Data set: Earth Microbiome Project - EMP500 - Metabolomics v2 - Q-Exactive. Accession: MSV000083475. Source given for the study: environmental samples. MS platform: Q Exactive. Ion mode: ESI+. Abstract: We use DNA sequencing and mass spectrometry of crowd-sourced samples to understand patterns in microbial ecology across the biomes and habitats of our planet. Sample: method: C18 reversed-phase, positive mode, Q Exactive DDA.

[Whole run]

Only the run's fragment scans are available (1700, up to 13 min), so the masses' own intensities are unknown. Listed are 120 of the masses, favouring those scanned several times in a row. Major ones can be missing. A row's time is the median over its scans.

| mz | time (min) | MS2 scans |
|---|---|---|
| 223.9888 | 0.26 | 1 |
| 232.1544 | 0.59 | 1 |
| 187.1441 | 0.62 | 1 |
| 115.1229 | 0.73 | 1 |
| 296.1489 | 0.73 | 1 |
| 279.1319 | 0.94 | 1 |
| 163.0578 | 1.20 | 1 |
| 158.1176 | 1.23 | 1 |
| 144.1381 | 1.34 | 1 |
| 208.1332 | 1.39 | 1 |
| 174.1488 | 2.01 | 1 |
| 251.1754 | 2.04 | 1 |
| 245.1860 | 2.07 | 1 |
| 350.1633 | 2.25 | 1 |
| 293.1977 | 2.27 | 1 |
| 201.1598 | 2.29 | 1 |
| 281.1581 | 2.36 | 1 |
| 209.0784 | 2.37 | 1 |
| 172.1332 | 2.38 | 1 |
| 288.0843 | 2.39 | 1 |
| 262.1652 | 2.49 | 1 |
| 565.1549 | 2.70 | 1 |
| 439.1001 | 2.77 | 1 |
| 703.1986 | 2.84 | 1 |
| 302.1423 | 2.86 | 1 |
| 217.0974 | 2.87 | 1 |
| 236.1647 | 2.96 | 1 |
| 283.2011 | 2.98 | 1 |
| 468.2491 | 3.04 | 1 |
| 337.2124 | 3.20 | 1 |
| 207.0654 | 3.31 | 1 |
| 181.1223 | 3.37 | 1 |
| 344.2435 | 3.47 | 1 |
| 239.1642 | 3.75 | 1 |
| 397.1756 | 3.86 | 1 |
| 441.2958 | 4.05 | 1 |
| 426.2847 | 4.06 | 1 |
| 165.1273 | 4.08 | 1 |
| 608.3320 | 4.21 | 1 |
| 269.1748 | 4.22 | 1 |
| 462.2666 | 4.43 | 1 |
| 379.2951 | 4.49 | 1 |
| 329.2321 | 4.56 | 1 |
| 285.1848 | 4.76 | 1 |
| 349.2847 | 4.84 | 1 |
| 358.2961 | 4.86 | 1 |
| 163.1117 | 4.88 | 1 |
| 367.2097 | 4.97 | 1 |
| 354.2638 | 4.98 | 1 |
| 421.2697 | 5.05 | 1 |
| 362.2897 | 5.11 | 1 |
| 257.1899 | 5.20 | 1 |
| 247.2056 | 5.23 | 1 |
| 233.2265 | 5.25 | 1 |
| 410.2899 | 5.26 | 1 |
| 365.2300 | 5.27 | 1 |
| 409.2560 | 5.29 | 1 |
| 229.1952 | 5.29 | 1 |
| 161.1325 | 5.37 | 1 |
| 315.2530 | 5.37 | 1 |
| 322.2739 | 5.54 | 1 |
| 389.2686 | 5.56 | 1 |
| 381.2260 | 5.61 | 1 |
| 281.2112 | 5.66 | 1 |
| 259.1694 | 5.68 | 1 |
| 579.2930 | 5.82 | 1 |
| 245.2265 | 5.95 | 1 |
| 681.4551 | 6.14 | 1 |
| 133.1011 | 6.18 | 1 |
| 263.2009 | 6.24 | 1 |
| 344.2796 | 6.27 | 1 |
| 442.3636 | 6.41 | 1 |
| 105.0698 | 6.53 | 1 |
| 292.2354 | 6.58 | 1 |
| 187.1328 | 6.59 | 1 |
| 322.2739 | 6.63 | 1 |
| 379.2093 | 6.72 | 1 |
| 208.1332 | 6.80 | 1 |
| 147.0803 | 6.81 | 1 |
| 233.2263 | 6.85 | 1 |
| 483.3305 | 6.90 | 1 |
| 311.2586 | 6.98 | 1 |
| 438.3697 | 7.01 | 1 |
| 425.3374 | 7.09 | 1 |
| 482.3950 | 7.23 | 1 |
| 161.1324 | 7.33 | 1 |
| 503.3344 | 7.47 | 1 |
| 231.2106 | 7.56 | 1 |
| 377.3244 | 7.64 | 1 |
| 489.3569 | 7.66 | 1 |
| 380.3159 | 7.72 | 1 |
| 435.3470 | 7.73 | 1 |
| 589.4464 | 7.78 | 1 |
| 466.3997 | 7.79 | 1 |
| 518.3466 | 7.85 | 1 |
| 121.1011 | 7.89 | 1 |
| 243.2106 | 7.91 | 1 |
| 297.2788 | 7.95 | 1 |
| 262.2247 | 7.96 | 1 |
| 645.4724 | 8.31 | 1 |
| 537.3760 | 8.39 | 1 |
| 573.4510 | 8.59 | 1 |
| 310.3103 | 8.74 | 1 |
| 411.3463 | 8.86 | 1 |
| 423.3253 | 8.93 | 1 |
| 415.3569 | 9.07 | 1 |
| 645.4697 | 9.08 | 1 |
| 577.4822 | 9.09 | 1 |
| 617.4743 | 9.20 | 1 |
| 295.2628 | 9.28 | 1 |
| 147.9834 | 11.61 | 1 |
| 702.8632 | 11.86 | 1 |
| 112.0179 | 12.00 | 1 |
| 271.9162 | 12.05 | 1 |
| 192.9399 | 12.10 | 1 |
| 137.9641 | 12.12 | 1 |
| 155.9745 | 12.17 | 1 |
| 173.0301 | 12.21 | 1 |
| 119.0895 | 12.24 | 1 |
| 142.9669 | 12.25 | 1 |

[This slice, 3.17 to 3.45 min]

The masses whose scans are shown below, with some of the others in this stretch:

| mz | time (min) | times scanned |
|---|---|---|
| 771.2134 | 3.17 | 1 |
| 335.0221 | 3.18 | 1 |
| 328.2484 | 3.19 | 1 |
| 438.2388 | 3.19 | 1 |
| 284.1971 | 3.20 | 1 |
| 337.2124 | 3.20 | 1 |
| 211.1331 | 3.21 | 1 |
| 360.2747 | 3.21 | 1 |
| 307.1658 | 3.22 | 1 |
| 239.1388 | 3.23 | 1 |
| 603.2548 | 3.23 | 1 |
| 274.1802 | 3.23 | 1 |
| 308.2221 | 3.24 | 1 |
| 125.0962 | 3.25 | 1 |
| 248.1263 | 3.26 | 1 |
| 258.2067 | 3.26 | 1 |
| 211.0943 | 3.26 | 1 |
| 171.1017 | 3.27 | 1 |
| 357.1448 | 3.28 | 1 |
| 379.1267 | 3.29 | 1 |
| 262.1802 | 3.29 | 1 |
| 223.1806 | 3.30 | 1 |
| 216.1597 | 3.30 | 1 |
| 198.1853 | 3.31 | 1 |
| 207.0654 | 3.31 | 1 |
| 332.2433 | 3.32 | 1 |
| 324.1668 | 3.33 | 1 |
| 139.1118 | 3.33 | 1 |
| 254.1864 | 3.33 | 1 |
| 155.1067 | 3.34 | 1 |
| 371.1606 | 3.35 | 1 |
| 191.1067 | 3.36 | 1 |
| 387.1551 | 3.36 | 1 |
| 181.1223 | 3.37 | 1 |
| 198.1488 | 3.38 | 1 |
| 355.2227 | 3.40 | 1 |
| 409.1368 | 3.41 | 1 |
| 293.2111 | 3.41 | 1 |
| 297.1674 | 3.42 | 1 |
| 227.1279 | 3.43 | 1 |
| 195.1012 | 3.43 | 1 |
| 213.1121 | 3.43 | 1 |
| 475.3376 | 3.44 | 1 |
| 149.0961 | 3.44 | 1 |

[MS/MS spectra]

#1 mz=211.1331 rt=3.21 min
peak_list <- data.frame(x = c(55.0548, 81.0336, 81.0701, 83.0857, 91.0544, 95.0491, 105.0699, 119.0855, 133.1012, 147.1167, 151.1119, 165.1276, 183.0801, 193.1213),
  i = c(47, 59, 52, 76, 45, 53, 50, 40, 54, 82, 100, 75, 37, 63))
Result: Losses from the precursor: H2O to 193.1213, CH2O2 to 165.1276, C2H4O2 to 151.1119, CH2O2 + H2O to 147.1167. Small ions: 165.1276 C11H17O+, 151.1119 C10H15O+, 147.1167 C11H15+, 119.0855 C9H11+, 105.0699 C8H9+, 95.0491 C6H7O+, 91.0544 C7H7+, 83.0857 C6H11+, 81.0701 C6H9+, 81.0336 C5H5O+.

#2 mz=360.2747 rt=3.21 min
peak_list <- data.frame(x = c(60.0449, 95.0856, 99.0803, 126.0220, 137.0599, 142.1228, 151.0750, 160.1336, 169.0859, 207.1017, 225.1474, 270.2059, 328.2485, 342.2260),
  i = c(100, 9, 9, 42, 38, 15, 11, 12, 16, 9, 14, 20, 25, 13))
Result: Best ion formula, uncertain: C19H38NO5+.
Fragment ions: 328.2485 = C18H34NO4+ (CH4O lost); 270.2059 = C15H28NO3+ (C4H10O2 lost); 169.0859 = C9H13O3+; 160.1336 = C8H18NO2+; 151.0750 = C9H11O2+; 142.1228 = C8H16NO+; 137.0599 = C8H9O2+; 99.0803 = C6H11O+; 95.0856 = C7H11+; 60.0449 = C2H6NO+

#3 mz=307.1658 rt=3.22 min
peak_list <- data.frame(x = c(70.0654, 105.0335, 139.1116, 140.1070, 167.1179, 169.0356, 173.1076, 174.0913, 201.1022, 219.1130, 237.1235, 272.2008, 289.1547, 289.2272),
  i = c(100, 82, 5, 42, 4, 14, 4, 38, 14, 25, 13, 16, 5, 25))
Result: Likely formula C16H22N2O4 ([M+H]+, ion C16H23N2O4+).
Fragment ions: 289.1547 = C16H21N2O3+ (H2O lost); 237.1235 = C12H17N2O3+ (C4H6O lost); 219.1130 = C12H15N2O2+ (C4H8O2 lost); 201.1022 = C12H13N2O+; 174.0913 = C11H12NO+; 167.1179 = C9H15N2O+; 140.1070 = C8H14NO+; 139.1116 = C9H15O+; 105.0335 = C7H5O+; 70.0654 = C4H8N+

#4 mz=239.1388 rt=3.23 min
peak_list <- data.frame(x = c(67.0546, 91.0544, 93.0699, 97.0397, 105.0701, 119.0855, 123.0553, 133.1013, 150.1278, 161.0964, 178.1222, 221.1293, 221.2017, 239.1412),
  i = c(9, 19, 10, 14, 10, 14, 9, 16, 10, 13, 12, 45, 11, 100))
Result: Formula candidates: C12H19N2O3+, score 0.95. The first would be C12H18N2O3 as [M+H]+. Under C12H19N2O3+: assigned product ions: 221.1293 C12H17N2O2+, 178.1222 C11H16NO+, 161.0964 C11H13O+, 150.1278 C10H16N+, 123.0553 C6H7N2O+, 119.0855 C9H11+, 105.0701 C8H9+, 97.0397 C4H5N2O+, 93.0699 C7H9+, 91.0544 C7H7+, 67.0546 C5H7+. Losses from the precursor: H2O to 221.1293.

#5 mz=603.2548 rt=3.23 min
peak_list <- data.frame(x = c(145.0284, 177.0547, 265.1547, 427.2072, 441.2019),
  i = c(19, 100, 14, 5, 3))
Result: Likely formula C30H38N2O11 ([M+H]+, ion C30H39N2O11+).
Fragment ions: 427.2072 = C20H31N2O8+; 265.1547 = C14H21N2O3+; 177.0547 = C10H9O3+; 145.0284 = C9H5O2+
Chance of each structure for C30H38N2O11 [M+H]+: COc1cc(C=CC(=O)NCCCCNC(=O)C=Cc2ccc(OC3OC(CO)C(O)C(O)C3O)c(OC)c2)ccc1O (in silico), p=16%; something else, p=84%

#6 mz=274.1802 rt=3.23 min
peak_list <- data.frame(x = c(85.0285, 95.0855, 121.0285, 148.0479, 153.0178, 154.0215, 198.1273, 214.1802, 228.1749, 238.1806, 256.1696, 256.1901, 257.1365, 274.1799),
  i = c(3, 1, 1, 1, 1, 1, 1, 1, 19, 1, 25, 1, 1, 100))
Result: Ion formula C17H24NO2+; adduct and structure open.
Fragment ions: 274.1799 = precursor; 256.1696 = C17H22NO+ (H2O lost); 228.1749 = C16H22N+ (CH2O2 lost); 85.0285 = C4H5O2+

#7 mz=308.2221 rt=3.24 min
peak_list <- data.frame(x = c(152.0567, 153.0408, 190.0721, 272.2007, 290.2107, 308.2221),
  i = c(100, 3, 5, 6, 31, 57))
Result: Best ion formula, uncertain: C18H30NO3+.

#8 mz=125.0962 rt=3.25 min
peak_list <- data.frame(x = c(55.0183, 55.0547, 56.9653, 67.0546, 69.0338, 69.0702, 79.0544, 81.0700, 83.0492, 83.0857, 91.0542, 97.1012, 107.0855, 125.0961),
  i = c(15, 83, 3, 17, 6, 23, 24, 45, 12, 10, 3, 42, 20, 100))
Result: Ion formula C8H13O+; adduct and structure open.
Fragment ions: 125.0961 = precursor; 107.0855 = C8H11+ (H2O lost); 97.1012 = C7H13+ (CO lost); 91.0542 = C7H7+; 83.0857 = C6H11+ (C2H2O lost); 83.0492 = C5H7O+ (C3H6 lost); 81.0700 = C6H9+ (C2H4O lost); 79.0544 = C6H7+ (C2H6O lost); 69.0702 = C5H9+ (C3H4O lost); 69.0338 = C4H5O+ (C4H8 lost); 67.0546 = C5H7+ (C3H6O lost); 55.0547 = C4H7+ (C4H6O lost); 55.0183 = C3H3O+ (C5H10 lost)

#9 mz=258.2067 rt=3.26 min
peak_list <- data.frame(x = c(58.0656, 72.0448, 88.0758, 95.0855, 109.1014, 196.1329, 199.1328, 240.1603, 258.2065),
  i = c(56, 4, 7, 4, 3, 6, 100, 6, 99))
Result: Likely formula C14H27NO3 ([M+H]+, ion C14H28NO3+).
Fragment ions: 258.2065 = precursor; 199.1328 = C11H19O3+ (C3H9N lost); 196.1329 = C11H18NO2+; 95.0855 = C7H11+; 88.0758 = C4H10NO+; 58.0656 = C3H8N+

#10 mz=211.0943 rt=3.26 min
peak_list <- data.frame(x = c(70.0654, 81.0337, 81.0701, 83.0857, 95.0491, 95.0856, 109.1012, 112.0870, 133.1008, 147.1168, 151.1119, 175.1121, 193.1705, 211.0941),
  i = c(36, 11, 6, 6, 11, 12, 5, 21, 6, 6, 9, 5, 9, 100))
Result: Formula candidates: C7H11N6O2+, score 0.09. Small ions: 112.0870 C5H10N3+, 109.1012 C8H13+, 95.0856 C7H11+, 83.0857 C6H11+, 81.0701 C6H9+, 70.0654 C4H8N+.

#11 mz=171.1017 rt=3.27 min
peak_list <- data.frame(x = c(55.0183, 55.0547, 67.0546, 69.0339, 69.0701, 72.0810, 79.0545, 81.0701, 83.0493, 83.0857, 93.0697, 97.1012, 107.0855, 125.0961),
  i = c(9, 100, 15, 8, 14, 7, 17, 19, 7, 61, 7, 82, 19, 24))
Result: Ion formula C9H15O3+; adduct and structure open. Class: Lactones.
Fragment ions: 125.0961 = C8H13O+ (CH2O2 lost); 107.0855 = C8H11+ (CH2O2 + H2O lost); 97.1012 = C7H13+ (C2H2O3 lost); 93.0697 = C7H9+ (C2H6O3 lost); 83.0857 = C6H11+ (C3H4O3 lost); 83.0493 = C5H7O+ (C4H8O2 lost); 81.0701 = C6H9+ (C3H6O3 lost); 79.0545 = C6H7+ (C3H8O3 lost); 69.0701 = C5H9+; 69.0339 = C4H5O+; 67.0546 = C5H7+; 55.0547 = C4H7+; 55.0183 = C3H3O+

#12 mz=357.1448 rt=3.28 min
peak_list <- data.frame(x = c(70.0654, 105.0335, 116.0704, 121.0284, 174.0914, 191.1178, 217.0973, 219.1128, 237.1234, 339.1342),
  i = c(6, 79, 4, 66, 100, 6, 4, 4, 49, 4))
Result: Likely formula C19H20N2O5 ([M+H]+, ion C19H21N2O5+). Class: Benzene and substituted derivatives.
Fragment ions: 237.1234 = C12H17N2O3+; 191.1178 = C11H15N2O+; 174.0914 = C11H12NO+; 121.0284 = C7H5O2+; 105.0335 = C7H5O+; 70.0654 = C4H8N+
Chance of each structure for C19H20N2O5 [M+H]+: O=C(NCCCC(NC(=O)c1ccc(O)cc1)C(=O)O)c1ccccc1 (in silico), p=7%; O=C(NCCCC(NC(=O)c1ccccc1)C(=O)O)c1ccc(O)cc1 (in silico), p=5%; O=C(NCCCC(NC(=O)c1ccccc1O)C(=O)O)c1ccccc1 (in silico), p=4%; something else, p=84%

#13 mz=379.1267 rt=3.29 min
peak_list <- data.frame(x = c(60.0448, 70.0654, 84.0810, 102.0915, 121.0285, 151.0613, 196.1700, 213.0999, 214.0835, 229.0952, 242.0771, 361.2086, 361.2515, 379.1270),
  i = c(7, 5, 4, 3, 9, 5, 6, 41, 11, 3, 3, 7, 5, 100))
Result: Appears at about the same time as scan 12, and the two masses fit one molecule, C19H20N2O5, as [M+H]+ there and [M+Na]+ here. That would make the ion C19H20N2NaO5+.
Fragment ions: 379.1270 = precursor; 229.0952 = C11H14N2NaO2+; 214.0835 = C11H13NNaO2+; 213.0999 = C11H14N2NaO+; 121.0285 = C7H5O2+; 102.0915 = C5H12NO+; 84.0810 = C5H10N+; 70.0654 = C4H8N+; 60.0448 = C2H6NO+

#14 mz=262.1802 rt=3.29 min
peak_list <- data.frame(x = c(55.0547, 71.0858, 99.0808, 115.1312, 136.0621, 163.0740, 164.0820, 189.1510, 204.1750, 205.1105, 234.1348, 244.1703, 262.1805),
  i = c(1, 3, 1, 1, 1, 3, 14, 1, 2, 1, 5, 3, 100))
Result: Best ion formula, uncertain: C16H24NO2+.

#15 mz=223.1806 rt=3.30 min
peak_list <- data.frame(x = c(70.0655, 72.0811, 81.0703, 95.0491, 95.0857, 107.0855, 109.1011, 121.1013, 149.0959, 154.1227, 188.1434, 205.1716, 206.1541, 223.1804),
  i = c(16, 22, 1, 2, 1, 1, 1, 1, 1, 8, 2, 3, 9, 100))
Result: Likely formula C13H22N2O ([M+H]+, ion C13H23N2O+).
Fragment ions: 223.1804 = precursor; 206.1541 = C13H20NO+ (NH3 lost); 188.1434 = C13H18N+ (H2O + NH3 lost); 154.1227 = C9H16NO+ (C4H7N lost); 149.0959 = C10H13O+ (C3H10N2 lost); 109.1011 = C8H13+; 107.0855 = C8H11+; 95.0857 = C7H11+; 95.0491 = C6H7O+; 81.0703 = C6H9+; 72.0811 = C4H10N+; 70.0655 = C4H8N+

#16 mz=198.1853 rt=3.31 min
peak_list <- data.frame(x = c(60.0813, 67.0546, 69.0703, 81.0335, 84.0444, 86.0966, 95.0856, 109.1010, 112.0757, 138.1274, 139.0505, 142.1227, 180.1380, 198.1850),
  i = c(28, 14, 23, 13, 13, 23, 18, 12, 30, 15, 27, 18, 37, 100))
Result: Likely formula C12H23NO ([M+H]+, ion C12H24NO+).
Fragment ions: 198.1850 = precursor; 142.1227 = C8H16NO+ (C4H8 lost); 138.1274 = C9H16N+ (C3H8O lost); 112.0757 = C6H10NO+ (C6H14 lost); 109.1010 = C8H13+ (C4H11NO lost); 95.0856 = C7H11+; 86.0966 = C5H12N+; 84.0444 = C4H6NO+; 81.0335 = C5H5O+; 69.0703 = C5H9+; 67.0546 = C5H7+; 60.0813 = C3H10N+

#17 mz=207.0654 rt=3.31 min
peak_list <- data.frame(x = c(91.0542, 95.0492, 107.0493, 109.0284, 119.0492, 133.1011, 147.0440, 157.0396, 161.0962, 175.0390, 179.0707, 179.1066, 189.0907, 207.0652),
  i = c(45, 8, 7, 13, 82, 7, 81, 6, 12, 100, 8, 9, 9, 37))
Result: Ion formula C11H11O4+; adduct and structure open. Class: Cinnamic acids and derivatives.
Fragment ions: 207.0652 = precursor; 179.0707 = C10H11O3+ (CO lost); 175.0390 = C10H7O3+ (CH4O lost); 147.0440 = C9H7O2+ (C2H4O2 lost); 119.0492 = C8H7O+ (C3H4O3 lost); 109.0284 = C6H5O2+ (C5H6O2 lost); 107.0493 = C7H7O+; 95.0492 = C6H7O+; 91.0542 = C7H7+

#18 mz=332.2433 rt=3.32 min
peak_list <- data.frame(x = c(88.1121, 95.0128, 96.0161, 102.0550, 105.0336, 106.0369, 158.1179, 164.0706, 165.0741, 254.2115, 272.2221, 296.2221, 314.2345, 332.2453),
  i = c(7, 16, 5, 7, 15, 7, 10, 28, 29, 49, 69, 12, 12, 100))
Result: Losses from the precursor: 2 H2O to 296.2221, C2H4O2 to 272.2221. Small ions: 158.1179 C8H16NO2+, 102.0550 C4H8NO2+, 95.0128 C5H3O2+, 88.1121 C5H14N+.

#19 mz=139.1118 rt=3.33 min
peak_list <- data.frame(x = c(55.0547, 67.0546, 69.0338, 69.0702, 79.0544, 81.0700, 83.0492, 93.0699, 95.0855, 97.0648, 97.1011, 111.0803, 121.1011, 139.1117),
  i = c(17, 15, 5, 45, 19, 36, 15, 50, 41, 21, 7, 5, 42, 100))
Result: Ion formula C9H15O+; adduct and structure open.
Fragment ions: 139.1117 = precursor; 111.0803 = C7H11O+ (C2H4 lost); 97.1011 = C7H13+ (C2H2O lost); 97.0648 = C6H9O+ (C3H6 lost); 95.0855 = C7H11+ (C2H4O lost); 93.0699 = C7H9+ (C2H6O lost); 83.0492 = C5H7O+ (C4H8 lost); 81.0700 = C6H9+ (C3H6O lost); 79.0544 = C6H7+ (C3H8O lost); 69.0702 = C5H9+ (C4H6O lost); 69.0338 = C4H5O+ (C5H10 lost); 67.0546 = C5H7+ (C4H8O lost); 55.0547 = C4H7+ (C5H8O lost)

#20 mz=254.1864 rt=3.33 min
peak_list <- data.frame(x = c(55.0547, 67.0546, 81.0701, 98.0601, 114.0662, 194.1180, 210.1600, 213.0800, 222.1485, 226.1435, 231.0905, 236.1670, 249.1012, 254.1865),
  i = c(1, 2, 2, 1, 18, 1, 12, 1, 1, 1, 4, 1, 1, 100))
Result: Likely formula C13H23N3O2 ([M+H]+, ion C13H24N3O2+). A better scan would help confirm this.
Fragment ions: 254.1865 = precursor; 210.1600 = C11H20N3O+ (C2H4O lost); 194.1180 = C11H16NO2+ (C2H8N2 lost); 114.0662 = C4H8N3O+; 98.0601 = C5H8NO+; 81.0701 = C6H9+; 67.0546 = C5H7+; 55.0547 = C4H7+

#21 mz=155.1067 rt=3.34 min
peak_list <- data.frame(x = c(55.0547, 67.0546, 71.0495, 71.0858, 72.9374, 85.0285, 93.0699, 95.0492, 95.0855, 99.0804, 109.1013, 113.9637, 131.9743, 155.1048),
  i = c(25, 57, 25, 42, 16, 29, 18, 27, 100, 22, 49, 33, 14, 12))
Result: Ion formula C9H15O2+; adduct and structure open.
Fragment ions: 155.1048 = precursor; 109.1013 = C8H13+ (CH2O2 lost); 99.0804 = C6H11O+ (C3H4O lost); 95.0855 = C7H11+ (C2H4O2 lost); 95.0492 = C6H7O+ (C3H8O lost); 93.0699 = C7H9+ (C2H6O2 lost); 85.0285 = C4H5O2+ (C5H10 lost); 71.0858 = C5H11+ (C4H4O2 lost); 71.0495 = C4H7O+ (C5H8O lost); 67.0546 = C5H7+ (C4H8O2 lost); 55.0547 = C4H7+

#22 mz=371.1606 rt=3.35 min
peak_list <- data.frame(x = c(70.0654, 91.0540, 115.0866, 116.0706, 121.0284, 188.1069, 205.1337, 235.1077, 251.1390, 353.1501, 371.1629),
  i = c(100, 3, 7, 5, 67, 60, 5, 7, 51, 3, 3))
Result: Likely formula C20H22N2O5 ([M+H]+, ion C20H23N2O5+).
Fragment ions: 371.1629 = precursor; 251.1390 = C13H19N2O3+; 235.1077 = C12H15N2O3+; 205.1337 = C12H17N2O+; 188.1069 = C12H14NO+; 121.0284 = C7H5O2+; 116.0706 = C5H10NO2+; 115.0866 = C5H11N2O+; 70.0654 = C4H8N+

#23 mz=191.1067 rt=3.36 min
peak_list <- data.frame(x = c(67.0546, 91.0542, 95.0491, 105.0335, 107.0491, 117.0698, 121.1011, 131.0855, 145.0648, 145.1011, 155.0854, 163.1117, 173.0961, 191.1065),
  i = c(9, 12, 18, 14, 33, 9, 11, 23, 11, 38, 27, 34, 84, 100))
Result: Ion formula C12H15O2+; adduct and structure open.
Fragment ions: 191.1065 = precursor; 173.0961 = C12H13O+ (H2O lost); 163.1117 = C11H15O+ (CO lost); 155.0854 = C12H11+ (2 H2O lost); 145.1011 = C11H13+ (CH2O2 lost); 145.0648 = C10H9O+ (C2H6O lost); 131.0855 = C10H11+ (C2H4O2 lost); 117.0698 = C9H9+ (C3H6O2 lost); 107.0491 = C7H7O+ (C5H8O lost); 105.0335 = C7H5O+ (C5H10O lost); 95.0491 = C6H7O+ (C6H8O lost); 91.0542 = C7H7+; 67.0546 = C5H7+

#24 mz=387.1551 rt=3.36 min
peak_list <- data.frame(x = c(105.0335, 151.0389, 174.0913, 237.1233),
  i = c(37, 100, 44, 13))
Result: Likely formula C20H22N2O6 ([M+H]+, ion C20H23N2O6+).
Fragment ions: 237.1233 = C12H17N2O3+; 174.0913 = C11H12NO+; 151.0389 = C8H7O3+; 105.0335 = C7H5O+

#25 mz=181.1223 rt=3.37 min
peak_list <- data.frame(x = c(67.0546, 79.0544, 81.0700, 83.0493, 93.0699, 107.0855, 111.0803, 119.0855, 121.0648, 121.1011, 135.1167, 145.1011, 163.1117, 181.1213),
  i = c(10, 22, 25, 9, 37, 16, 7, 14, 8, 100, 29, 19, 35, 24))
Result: Ion formula C11H17O2+; adduct and structure open.
Fragment ions: 181.1213 = precursor; 163.1117 = C11H15O+ (H2O lost); 145.1011 = C11H13+ (2 H2O lost); 135.1167 = C10H15+ (CH2O2 lost); 121.0648 = C8H9O+ (C3H8O lost); 119.0855 = C9H11+ (C2H6O2 lost); 111.0803 = C7H11O+ (C4H6O lost); 107.0855 = C8H11+ (C3H6O2 lost); 93.0699 = C7H9+ (C4H8O2 lost); 83.0493 = C5H7O+ (C6H10O lost); 81.0700 = C6H9+; 79.0544 = C6H7+; 67.0546 = C5H7+

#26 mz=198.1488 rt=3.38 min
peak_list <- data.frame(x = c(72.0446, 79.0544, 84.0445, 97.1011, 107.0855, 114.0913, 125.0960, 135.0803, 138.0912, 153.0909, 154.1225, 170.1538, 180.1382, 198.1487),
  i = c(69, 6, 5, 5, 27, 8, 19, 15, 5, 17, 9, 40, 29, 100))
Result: Ion formula C11H20NO2+; adduct and structure open.
Fragment ions: 198.1487 = precursor; 180.1382 = C11H18NO+ (H2O lost); 170.1538 = C10H20NO+ (CO lost); 154.1225 = C9H16NO+ (C2H4O lost); 153.0909 = C9H13O2+ (C2H7N lost); 138.0912 = C8H12NO+ (C3H8O lost); 135.0803 = C9H11O+; 125.0960 = C8H13O+ (C3H7NO lost); 114.0913 = C6H12NO+ (C5H8O lost); 107.0855 = C8H11+ (C3H9NO2 lost); 97.1011 = C7H13+; 84.0445 = C4H6NO+; 79.0544 = C6H7+; 72.0446 = C3H6NO+

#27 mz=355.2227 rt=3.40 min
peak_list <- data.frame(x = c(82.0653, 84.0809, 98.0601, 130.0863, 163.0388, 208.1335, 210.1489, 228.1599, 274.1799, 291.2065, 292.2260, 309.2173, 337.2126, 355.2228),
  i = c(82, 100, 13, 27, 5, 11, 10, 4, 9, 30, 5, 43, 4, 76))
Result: Best ion formula, uncertain: C18H31N2O5+. Another ion of the same compound would help confirm this.
Fragment ions: 355.2228 = precursor; 309.2173 = C17H29N2O3+ (CH2O2 lost); 291.2065 = C17H27N2O2+ (CH2O2 + H2O lost); 274.1799 = C17H24NO2+; 228.1599 = C12H22NO3+; 210.1489 = C12H20NO2+; 208.1335 = C12H18NO2+; 163.0388 = C9H7O3+; 130.0863 = C6H12NO2+; 98.0601 = C5H8NO+; 84.0809 = C5H10N+; 82.0653 = C5H8N+

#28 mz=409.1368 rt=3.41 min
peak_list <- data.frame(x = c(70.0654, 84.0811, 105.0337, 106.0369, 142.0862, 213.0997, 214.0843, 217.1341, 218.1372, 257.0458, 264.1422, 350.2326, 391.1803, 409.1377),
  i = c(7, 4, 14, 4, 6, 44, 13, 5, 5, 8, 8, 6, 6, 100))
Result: Comes out with scan 24, and together they fit one molecule, C20H22N2O6, as [M+H]+ there and [M+Na]+ here. So this ion is probably C20H22N2NaO6+.
Fragment ions: 409.1377 = precursor; 217.1341 = C13H17N2O+; 214.0843 = C11H13NNaO2+; 213.0997 = C11H14N2NaO+; 142.0862 = C7H12NO2+; 105.0337 = C7H5O+; 84.0811 = C5H10N+; 70.0654 = C4H8N+

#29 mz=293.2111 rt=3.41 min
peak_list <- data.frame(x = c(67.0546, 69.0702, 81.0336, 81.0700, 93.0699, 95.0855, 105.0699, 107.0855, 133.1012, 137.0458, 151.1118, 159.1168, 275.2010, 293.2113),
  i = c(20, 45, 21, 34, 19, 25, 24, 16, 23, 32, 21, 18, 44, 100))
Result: Ion formula C18H29O3+; adduct and structure open. Class: Fatty Acyls.
Fragment ions: 293.2113 = precursor; 275.2010 = C18H27O2+ (H2O lost); 159.1168 = C12H15+; 151.1118 = C10H15O+; 107.0855 = C8H11+; 105.0699 = C8H9+; 95.0855 = C7H11+; 93.0699 = C7H9+; 81.0700 = C6H9+; 81.0336 = C5H5O+; 69.0702 = C5H9+; 67.0546 = C5H7+

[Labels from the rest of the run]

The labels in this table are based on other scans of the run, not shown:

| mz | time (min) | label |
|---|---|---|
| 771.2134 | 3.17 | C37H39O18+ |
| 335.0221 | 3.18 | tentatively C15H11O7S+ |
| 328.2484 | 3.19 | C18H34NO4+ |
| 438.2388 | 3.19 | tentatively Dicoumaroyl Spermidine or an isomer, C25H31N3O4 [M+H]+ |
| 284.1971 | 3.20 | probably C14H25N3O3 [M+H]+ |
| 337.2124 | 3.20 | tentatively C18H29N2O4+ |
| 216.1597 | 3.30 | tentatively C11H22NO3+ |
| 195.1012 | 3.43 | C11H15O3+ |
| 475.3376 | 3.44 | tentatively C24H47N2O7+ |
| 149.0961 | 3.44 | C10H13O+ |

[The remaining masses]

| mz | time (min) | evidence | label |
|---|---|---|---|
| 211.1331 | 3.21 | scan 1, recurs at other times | unknown (perhaps background, or a peak's tail) |
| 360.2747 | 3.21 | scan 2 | tentatively C19H38NO5+ |
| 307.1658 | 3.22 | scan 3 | probably C16H22N2O4 [M+H]+ |
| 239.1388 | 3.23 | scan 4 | unknown |
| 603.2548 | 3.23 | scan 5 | probably C30H38N2O11 [M+H]+ |
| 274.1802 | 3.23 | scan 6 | C17H24NO2+ |
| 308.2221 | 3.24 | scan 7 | tentatively C18H30NO3+ |
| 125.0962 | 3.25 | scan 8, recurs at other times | C8H13O+ (perhaps background, or a peak's tail) |
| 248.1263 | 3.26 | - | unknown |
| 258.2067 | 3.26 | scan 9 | probably C14H27NO3 [M+H]+ |
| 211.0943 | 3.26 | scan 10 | unknown |
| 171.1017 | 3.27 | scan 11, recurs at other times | C9H15O3+ (perhaps background, or a peak's tail) |
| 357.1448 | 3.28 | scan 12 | probably C19H20N2O5 [M+H]+ |
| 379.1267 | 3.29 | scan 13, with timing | probably [M+Na]+ of the molecule that gives 357.1448 (C19H20N2O5) |
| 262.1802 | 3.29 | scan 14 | tentatively C16H24NO2+ |
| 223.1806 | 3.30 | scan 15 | probably C13H22N2O [M+H]+ |
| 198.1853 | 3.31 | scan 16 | probably C12H23NO [M+H]+ |
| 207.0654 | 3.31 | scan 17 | C11H11O4+ |
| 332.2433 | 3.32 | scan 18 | unknown |
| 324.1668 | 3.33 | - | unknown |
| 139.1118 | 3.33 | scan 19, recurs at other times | C9H15O+ (perhaps background, or a peak's tail) |
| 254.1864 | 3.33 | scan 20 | probably C13H23N3O2 [M+H]+ |
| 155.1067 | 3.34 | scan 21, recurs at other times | C9H15O2+ (perhaps background, or a peak's tail) |
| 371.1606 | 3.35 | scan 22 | probably C20H22N2O5 [M+H]+ |
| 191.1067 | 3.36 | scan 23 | C12H15O2+ |
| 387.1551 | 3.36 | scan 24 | probably C20H22N2O6 [M+H]+ |
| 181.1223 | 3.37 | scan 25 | C11H17O2+ |
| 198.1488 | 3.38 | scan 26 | C11H20NO2+ |
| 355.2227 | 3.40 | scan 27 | tentatively C18H31N2O5+ |
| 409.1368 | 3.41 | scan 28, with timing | probably [M+Na]+ of the molecule that gives 387.1551 (C20H22N2O6) |
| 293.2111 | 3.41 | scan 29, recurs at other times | C18H29O3+ (perhaps background, or a peak's tail) |
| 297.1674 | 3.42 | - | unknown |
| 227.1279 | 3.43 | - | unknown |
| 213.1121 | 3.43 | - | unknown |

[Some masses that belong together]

- At 3.28 min, 2 masses probably come from one molecule, C19H20N2O5: 357.1448 [M+H]+ and 379.1267 [M+Na]+.
- At 3.36 min, 2 masses probably come from one molecule, C20H22N2O6: 387.1551 [M+H]+ and 409.1368 [M+Na]+.